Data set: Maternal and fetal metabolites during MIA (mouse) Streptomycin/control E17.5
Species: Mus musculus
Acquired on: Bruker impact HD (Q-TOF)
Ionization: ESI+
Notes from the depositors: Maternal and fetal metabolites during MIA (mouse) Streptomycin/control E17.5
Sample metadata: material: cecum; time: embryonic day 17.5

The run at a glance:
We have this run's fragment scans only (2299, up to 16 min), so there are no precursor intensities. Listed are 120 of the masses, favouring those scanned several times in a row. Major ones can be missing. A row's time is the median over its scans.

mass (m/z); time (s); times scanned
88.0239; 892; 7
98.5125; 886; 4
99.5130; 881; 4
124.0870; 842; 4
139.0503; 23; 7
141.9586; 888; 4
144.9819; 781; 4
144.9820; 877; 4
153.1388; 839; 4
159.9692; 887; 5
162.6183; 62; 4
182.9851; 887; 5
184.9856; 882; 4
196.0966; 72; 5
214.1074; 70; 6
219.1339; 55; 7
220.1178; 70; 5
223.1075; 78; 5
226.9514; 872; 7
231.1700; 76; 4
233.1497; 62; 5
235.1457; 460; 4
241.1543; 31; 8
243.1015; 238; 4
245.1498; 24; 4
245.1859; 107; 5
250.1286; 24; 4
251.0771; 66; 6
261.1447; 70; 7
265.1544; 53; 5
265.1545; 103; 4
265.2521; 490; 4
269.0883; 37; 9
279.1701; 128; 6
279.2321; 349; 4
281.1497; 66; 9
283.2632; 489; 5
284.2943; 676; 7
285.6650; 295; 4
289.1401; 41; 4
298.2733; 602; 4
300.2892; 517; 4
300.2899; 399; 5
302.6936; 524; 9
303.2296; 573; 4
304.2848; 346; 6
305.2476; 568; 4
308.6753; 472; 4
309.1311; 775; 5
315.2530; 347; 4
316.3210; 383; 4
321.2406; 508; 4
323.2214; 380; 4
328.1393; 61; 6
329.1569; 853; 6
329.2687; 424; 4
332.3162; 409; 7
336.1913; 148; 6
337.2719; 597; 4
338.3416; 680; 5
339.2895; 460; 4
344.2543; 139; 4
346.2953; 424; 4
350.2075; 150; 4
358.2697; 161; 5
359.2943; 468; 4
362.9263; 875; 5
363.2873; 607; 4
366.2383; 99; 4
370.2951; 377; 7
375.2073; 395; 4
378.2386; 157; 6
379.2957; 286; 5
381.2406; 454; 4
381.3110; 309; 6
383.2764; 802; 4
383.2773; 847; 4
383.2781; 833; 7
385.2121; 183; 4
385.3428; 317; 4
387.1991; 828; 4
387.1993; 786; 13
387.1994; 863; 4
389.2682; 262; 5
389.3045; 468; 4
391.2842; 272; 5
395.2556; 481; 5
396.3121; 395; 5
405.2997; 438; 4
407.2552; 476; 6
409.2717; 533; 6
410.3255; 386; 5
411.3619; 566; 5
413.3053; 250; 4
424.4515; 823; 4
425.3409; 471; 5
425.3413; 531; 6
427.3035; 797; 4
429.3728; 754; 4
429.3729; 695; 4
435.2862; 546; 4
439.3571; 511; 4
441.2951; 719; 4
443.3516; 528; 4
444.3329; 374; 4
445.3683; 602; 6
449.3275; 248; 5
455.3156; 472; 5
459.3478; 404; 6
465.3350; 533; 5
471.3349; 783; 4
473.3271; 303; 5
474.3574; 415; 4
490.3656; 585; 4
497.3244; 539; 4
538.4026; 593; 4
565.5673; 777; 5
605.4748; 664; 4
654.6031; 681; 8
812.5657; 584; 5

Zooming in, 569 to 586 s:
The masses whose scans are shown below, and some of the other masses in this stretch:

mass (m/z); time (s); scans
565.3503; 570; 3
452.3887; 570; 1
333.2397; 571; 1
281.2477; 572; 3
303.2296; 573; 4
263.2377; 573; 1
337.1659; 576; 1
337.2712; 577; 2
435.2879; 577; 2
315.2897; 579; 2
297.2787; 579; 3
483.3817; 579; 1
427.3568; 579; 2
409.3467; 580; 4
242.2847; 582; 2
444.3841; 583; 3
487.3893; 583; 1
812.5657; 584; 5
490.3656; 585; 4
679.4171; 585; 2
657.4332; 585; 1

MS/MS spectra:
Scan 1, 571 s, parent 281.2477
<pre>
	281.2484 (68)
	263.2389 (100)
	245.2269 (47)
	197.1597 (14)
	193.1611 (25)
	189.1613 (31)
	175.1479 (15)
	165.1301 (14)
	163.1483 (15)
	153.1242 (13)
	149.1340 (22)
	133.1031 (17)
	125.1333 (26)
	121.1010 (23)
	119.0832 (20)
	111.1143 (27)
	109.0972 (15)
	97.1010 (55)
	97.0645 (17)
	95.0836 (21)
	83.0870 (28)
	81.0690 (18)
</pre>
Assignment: Ion formula C18H33O2+; adduct and structure open.

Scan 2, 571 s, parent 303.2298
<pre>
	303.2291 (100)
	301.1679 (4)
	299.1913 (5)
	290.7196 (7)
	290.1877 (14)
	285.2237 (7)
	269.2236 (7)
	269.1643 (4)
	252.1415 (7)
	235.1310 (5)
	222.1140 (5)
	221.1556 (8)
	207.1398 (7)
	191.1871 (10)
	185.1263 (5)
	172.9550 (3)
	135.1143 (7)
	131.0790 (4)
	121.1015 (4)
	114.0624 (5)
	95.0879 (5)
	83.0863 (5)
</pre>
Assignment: Tentative composition C20H31O2+. A better scan would help confirm this.

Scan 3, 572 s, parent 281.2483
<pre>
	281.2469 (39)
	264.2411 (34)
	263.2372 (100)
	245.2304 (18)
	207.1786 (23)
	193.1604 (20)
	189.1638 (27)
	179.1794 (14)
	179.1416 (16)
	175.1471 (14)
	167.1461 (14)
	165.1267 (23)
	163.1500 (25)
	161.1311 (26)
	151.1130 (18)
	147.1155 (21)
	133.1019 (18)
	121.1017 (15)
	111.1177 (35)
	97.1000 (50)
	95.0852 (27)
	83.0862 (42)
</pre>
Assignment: C18H33O2+; most likely C18H32O2 as [M+H]+. No structure assigned. Estimated probability 0.81. Class: Fatty Acyls.

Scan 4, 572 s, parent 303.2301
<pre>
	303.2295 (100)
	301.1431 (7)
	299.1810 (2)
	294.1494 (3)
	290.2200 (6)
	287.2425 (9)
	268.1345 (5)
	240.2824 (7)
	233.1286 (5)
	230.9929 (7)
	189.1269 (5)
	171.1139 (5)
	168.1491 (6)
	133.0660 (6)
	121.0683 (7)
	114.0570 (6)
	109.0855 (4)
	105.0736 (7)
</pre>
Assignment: Appears at about the same time as scan 3, and together they fit one molecule, C18H32O2, as [M+H]+ there and [M+Na]+ here. Going by this scan only: Tentative composition C20H31O2+. A better scan would help confirm this.

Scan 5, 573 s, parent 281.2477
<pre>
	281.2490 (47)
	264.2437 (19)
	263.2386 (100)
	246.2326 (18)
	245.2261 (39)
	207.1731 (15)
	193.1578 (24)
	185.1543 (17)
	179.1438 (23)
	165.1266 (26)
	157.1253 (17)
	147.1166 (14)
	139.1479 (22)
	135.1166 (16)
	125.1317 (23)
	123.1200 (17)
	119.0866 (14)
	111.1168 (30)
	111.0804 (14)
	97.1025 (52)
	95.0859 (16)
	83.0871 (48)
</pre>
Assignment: C18H33O2+; most likely C18H32O2 as [M+H]+. No structure assigned. Estimated probability 0.81.

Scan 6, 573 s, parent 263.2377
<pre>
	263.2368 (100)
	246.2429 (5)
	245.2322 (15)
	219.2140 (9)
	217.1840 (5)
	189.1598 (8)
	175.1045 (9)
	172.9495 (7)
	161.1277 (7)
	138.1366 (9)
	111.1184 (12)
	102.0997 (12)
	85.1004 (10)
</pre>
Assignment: Ion formula C18H31O+; adduct and structure open. A better scan would help confirm this.

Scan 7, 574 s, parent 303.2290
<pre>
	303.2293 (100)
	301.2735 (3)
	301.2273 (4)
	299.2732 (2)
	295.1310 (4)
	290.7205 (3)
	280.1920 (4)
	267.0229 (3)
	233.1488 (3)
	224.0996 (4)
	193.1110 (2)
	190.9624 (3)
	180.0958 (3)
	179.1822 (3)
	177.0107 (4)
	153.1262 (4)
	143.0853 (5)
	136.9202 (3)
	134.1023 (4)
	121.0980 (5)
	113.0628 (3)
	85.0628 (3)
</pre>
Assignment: Elutes with scan 3, and the two masses fit one molecule, C18H32O2, as [M+H]+ there and [M+Na]+ here. That would make the ion C18H32NaO2+.

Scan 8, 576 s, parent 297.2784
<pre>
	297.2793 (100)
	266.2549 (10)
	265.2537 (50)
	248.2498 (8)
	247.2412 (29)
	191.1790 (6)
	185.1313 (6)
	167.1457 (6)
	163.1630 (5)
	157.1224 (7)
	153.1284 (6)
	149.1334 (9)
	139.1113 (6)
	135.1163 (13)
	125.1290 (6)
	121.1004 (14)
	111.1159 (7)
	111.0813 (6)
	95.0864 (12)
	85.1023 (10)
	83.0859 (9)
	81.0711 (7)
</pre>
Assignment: Ion formula C19H37O2+; adduct and structure open. Estimated probability 0.96.

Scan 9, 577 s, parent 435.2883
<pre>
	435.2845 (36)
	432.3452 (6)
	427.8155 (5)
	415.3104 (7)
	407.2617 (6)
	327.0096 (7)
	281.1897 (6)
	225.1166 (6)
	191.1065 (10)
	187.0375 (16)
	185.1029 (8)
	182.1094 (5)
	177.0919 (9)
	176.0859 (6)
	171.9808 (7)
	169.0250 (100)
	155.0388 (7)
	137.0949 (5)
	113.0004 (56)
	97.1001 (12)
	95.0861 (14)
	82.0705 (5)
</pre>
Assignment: Tentative composition C22H44O6P+. This ion alone may not settle the call. Estimated probability 0.60.

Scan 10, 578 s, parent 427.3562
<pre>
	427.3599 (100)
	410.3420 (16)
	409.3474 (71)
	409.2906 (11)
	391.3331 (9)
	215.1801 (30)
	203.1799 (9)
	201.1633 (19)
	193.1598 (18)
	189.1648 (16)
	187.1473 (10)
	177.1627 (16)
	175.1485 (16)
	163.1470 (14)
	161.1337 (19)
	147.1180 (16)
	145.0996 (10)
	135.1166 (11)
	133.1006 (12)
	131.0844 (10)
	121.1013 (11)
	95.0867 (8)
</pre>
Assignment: Ion formula C29H47O2+; adduct and structure open. Estimated probability 1.00.

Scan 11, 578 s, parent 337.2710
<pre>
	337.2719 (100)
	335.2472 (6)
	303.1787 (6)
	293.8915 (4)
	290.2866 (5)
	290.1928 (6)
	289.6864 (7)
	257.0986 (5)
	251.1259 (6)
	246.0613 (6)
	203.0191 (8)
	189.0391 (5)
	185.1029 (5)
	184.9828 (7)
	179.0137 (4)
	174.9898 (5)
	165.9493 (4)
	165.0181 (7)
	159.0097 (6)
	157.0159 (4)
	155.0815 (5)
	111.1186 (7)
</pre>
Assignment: Tentative composition C19H38NaO3+. This ion alone may not settle the call.

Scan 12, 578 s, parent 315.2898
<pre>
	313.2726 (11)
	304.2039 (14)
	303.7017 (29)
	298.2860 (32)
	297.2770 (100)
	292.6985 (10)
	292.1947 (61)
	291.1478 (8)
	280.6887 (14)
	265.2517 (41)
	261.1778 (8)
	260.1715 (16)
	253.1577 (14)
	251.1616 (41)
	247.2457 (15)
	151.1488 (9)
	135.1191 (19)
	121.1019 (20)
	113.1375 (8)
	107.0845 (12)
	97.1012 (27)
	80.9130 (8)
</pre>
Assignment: Ion formula C19H39O3+; adduct and structure open.

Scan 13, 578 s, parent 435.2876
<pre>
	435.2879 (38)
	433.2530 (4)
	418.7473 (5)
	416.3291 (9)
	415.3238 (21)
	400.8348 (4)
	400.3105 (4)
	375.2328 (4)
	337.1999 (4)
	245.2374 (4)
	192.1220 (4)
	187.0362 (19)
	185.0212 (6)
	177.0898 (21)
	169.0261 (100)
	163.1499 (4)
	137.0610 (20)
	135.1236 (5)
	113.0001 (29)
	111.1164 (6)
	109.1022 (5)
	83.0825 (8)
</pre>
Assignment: Tentative composition C22H44O6P+. This ion alone may not settle the call. Estimated probability 0.78.

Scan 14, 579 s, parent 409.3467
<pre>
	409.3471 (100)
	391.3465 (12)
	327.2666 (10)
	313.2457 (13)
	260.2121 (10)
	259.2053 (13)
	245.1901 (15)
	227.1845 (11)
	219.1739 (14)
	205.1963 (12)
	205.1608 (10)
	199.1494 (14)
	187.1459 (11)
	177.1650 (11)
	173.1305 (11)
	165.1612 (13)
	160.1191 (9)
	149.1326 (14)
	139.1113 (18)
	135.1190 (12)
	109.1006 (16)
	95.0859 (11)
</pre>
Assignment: Tentative composition C29H45O+. Estimated probability 0.80.

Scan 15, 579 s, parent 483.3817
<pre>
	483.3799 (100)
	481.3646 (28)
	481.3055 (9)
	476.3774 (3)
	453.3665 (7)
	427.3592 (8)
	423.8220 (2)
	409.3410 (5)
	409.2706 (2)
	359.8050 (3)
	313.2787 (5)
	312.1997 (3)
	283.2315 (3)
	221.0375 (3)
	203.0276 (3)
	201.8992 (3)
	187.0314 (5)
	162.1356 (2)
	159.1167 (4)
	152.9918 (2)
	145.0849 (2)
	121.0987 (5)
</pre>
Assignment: By mass alone: 159.1167 C12H15+.

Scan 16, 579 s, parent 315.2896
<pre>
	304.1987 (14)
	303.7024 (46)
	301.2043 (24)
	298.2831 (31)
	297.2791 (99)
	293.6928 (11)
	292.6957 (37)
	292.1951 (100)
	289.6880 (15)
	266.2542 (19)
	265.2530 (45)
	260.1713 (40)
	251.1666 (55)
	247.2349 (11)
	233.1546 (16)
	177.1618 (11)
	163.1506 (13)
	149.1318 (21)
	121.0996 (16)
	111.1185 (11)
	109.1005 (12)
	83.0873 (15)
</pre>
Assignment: Tentative composition C19H39O3+. Some main peaks are unassigned, so the spectrum may be mixed.

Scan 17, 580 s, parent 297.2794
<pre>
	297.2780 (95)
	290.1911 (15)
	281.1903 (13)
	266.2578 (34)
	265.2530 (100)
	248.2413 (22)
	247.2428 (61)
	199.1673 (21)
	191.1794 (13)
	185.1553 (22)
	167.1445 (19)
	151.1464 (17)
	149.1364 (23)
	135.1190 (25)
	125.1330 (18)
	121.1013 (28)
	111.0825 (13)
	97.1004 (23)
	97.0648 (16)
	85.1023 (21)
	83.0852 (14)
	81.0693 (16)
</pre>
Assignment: Ion formula C19H37O2+; adduct and structure open. Estimated probability 0.96. Class: Fatty Acyls.

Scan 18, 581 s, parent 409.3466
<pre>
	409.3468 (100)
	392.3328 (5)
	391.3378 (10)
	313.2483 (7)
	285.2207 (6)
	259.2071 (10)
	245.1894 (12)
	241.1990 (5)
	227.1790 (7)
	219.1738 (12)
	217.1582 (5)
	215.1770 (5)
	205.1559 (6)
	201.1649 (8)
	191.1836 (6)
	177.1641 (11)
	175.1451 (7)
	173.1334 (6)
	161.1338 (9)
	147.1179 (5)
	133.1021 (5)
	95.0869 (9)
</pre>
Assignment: Ion formula C29H45O+; adduct and structure open. Estimated probability 0.99.

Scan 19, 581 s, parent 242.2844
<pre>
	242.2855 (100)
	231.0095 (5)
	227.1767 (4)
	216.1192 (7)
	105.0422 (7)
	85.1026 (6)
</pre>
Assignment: Ion formula C16H36N+; adduct and structure open.

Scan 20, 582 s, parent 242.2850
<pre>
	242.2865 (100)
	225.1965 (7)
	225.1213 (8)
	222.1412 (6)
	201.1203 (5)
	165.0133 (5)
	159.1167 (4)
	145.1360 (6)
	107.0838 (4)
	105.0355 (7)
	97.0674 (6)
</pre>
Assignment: Tentative composition C16H36N+.

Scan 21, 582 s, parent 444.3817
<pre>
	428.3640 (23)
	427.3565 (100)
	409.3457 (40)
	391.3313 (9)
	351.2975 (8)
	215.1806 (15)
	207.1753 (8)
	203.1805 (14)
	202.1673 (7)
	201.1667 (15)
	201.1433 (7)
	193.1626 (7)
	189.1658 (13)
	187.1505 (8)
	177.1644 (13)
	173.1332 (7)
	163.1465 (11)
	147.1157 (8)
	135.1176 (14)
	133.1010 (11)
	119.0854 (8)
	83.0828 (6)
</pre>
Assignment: Ion formula C29H50NO2+; adduct and structure open. A better scan would help confirm this. Estimated probability 0.92.

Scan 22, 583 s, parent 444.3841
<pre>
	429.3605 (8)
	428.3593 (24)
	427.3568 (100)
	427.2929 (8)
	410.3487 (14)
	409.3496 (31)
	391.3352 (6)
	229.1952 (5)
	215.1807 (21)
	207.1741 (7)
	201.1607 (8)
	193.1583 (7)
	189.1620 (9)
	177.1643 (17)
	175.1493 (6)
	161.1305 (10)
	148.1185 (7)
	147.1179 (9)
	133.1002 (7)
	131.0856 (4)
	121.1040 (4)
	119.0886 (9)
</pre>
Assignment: Tentative composition C29H50NO2+. Estimated probability 0.90.

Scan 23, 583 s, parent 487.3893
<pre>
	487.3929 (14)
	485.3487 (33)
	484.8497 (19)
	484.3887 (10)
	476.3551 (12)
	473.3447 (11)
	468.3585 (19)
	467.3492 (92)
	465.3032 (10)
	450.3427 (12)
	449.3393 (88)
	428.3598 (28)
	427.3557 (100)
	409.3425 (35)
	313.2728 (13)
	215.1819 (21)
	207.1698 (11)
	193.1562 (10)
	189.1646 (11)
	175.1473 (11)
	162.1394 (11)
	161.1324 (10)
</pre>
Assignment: C30H51N2O3+; most likely C30H50N2O3 as [M+H]+. No structure assigned. Some main peaks are unassigned, so the spectrum may be mixed.

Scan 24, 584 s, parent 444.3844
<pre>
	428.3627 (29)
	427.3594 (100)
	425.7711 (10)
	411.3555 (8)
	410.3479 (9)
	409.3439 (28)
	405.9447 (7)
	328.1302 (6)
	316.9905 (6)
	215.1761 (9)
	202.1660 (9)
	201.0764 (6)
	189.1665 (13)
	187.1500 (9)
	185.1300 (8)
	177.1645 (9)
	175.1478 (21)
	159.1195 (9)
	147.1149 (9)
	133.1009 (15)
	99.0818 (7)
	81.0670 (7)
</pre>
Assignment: Ion formula C29H50NO2+; adduct and structure open. Estimated probability 0.94.

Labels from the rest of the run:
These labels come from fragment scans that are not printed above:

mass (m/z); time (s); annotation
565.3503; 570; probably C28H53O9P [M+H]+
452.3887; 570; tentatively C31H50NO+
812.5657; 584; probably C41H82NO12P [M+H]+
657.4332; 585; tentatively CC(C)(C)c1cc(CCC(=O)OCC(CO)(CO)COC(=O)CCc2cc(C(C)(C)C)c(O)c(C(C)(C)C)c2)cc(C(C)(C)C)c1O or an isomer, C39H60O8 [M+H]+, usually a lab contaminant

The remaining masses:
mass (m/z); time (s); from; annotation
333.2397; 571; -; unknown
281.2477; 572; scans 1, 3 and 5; probably C18H32O2 [M+H]+
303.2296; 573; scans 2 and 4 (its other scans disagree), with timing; tentatively C20H31O2+, though it may just be [M+Na]+ of the molecule that gives 281.2477 (C18H32O2)
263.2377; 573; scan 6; probably C18H31O+
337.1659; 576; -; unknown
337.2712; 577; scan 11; tentatively C19H38NaO3+
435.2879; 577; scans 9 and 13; tentatively C22H44O6P+
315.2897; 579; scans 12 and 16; probably C19H39O3+
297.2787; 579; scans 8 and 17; C19H37O2+
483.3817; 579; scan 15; unknown
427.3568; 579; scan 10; C29H47O2+
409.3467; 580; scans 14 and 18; tentatively C29H45O+
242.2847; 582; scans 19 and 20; probably C16H36N+
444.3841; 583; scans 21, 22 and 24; probably C29H50NO2+
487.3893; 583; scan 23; probably C30H50N2O3 [M+H]+ (the spectrum may be mixed)
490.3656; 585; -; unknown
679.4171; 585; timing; probably [M+Na]+ of the molecule that gives 657.4332 (C39H60O8), usually a lab contaminant

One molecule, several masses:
- At 585 s, 2 masses probably come from one molecule, tentatively CC(C)(C)c1cc(CCC(=O)OCC(CO)(CO)COC(=O)CCc2cc(C(C)(C)C)c(O)c(C(C)(C)C)c2)cc(C(C)(C)C)c1O or an isomer (C39H60O8), usually a lab contaminant: 657.4332 [M+H]+ and 679.4171 [M+Na]+.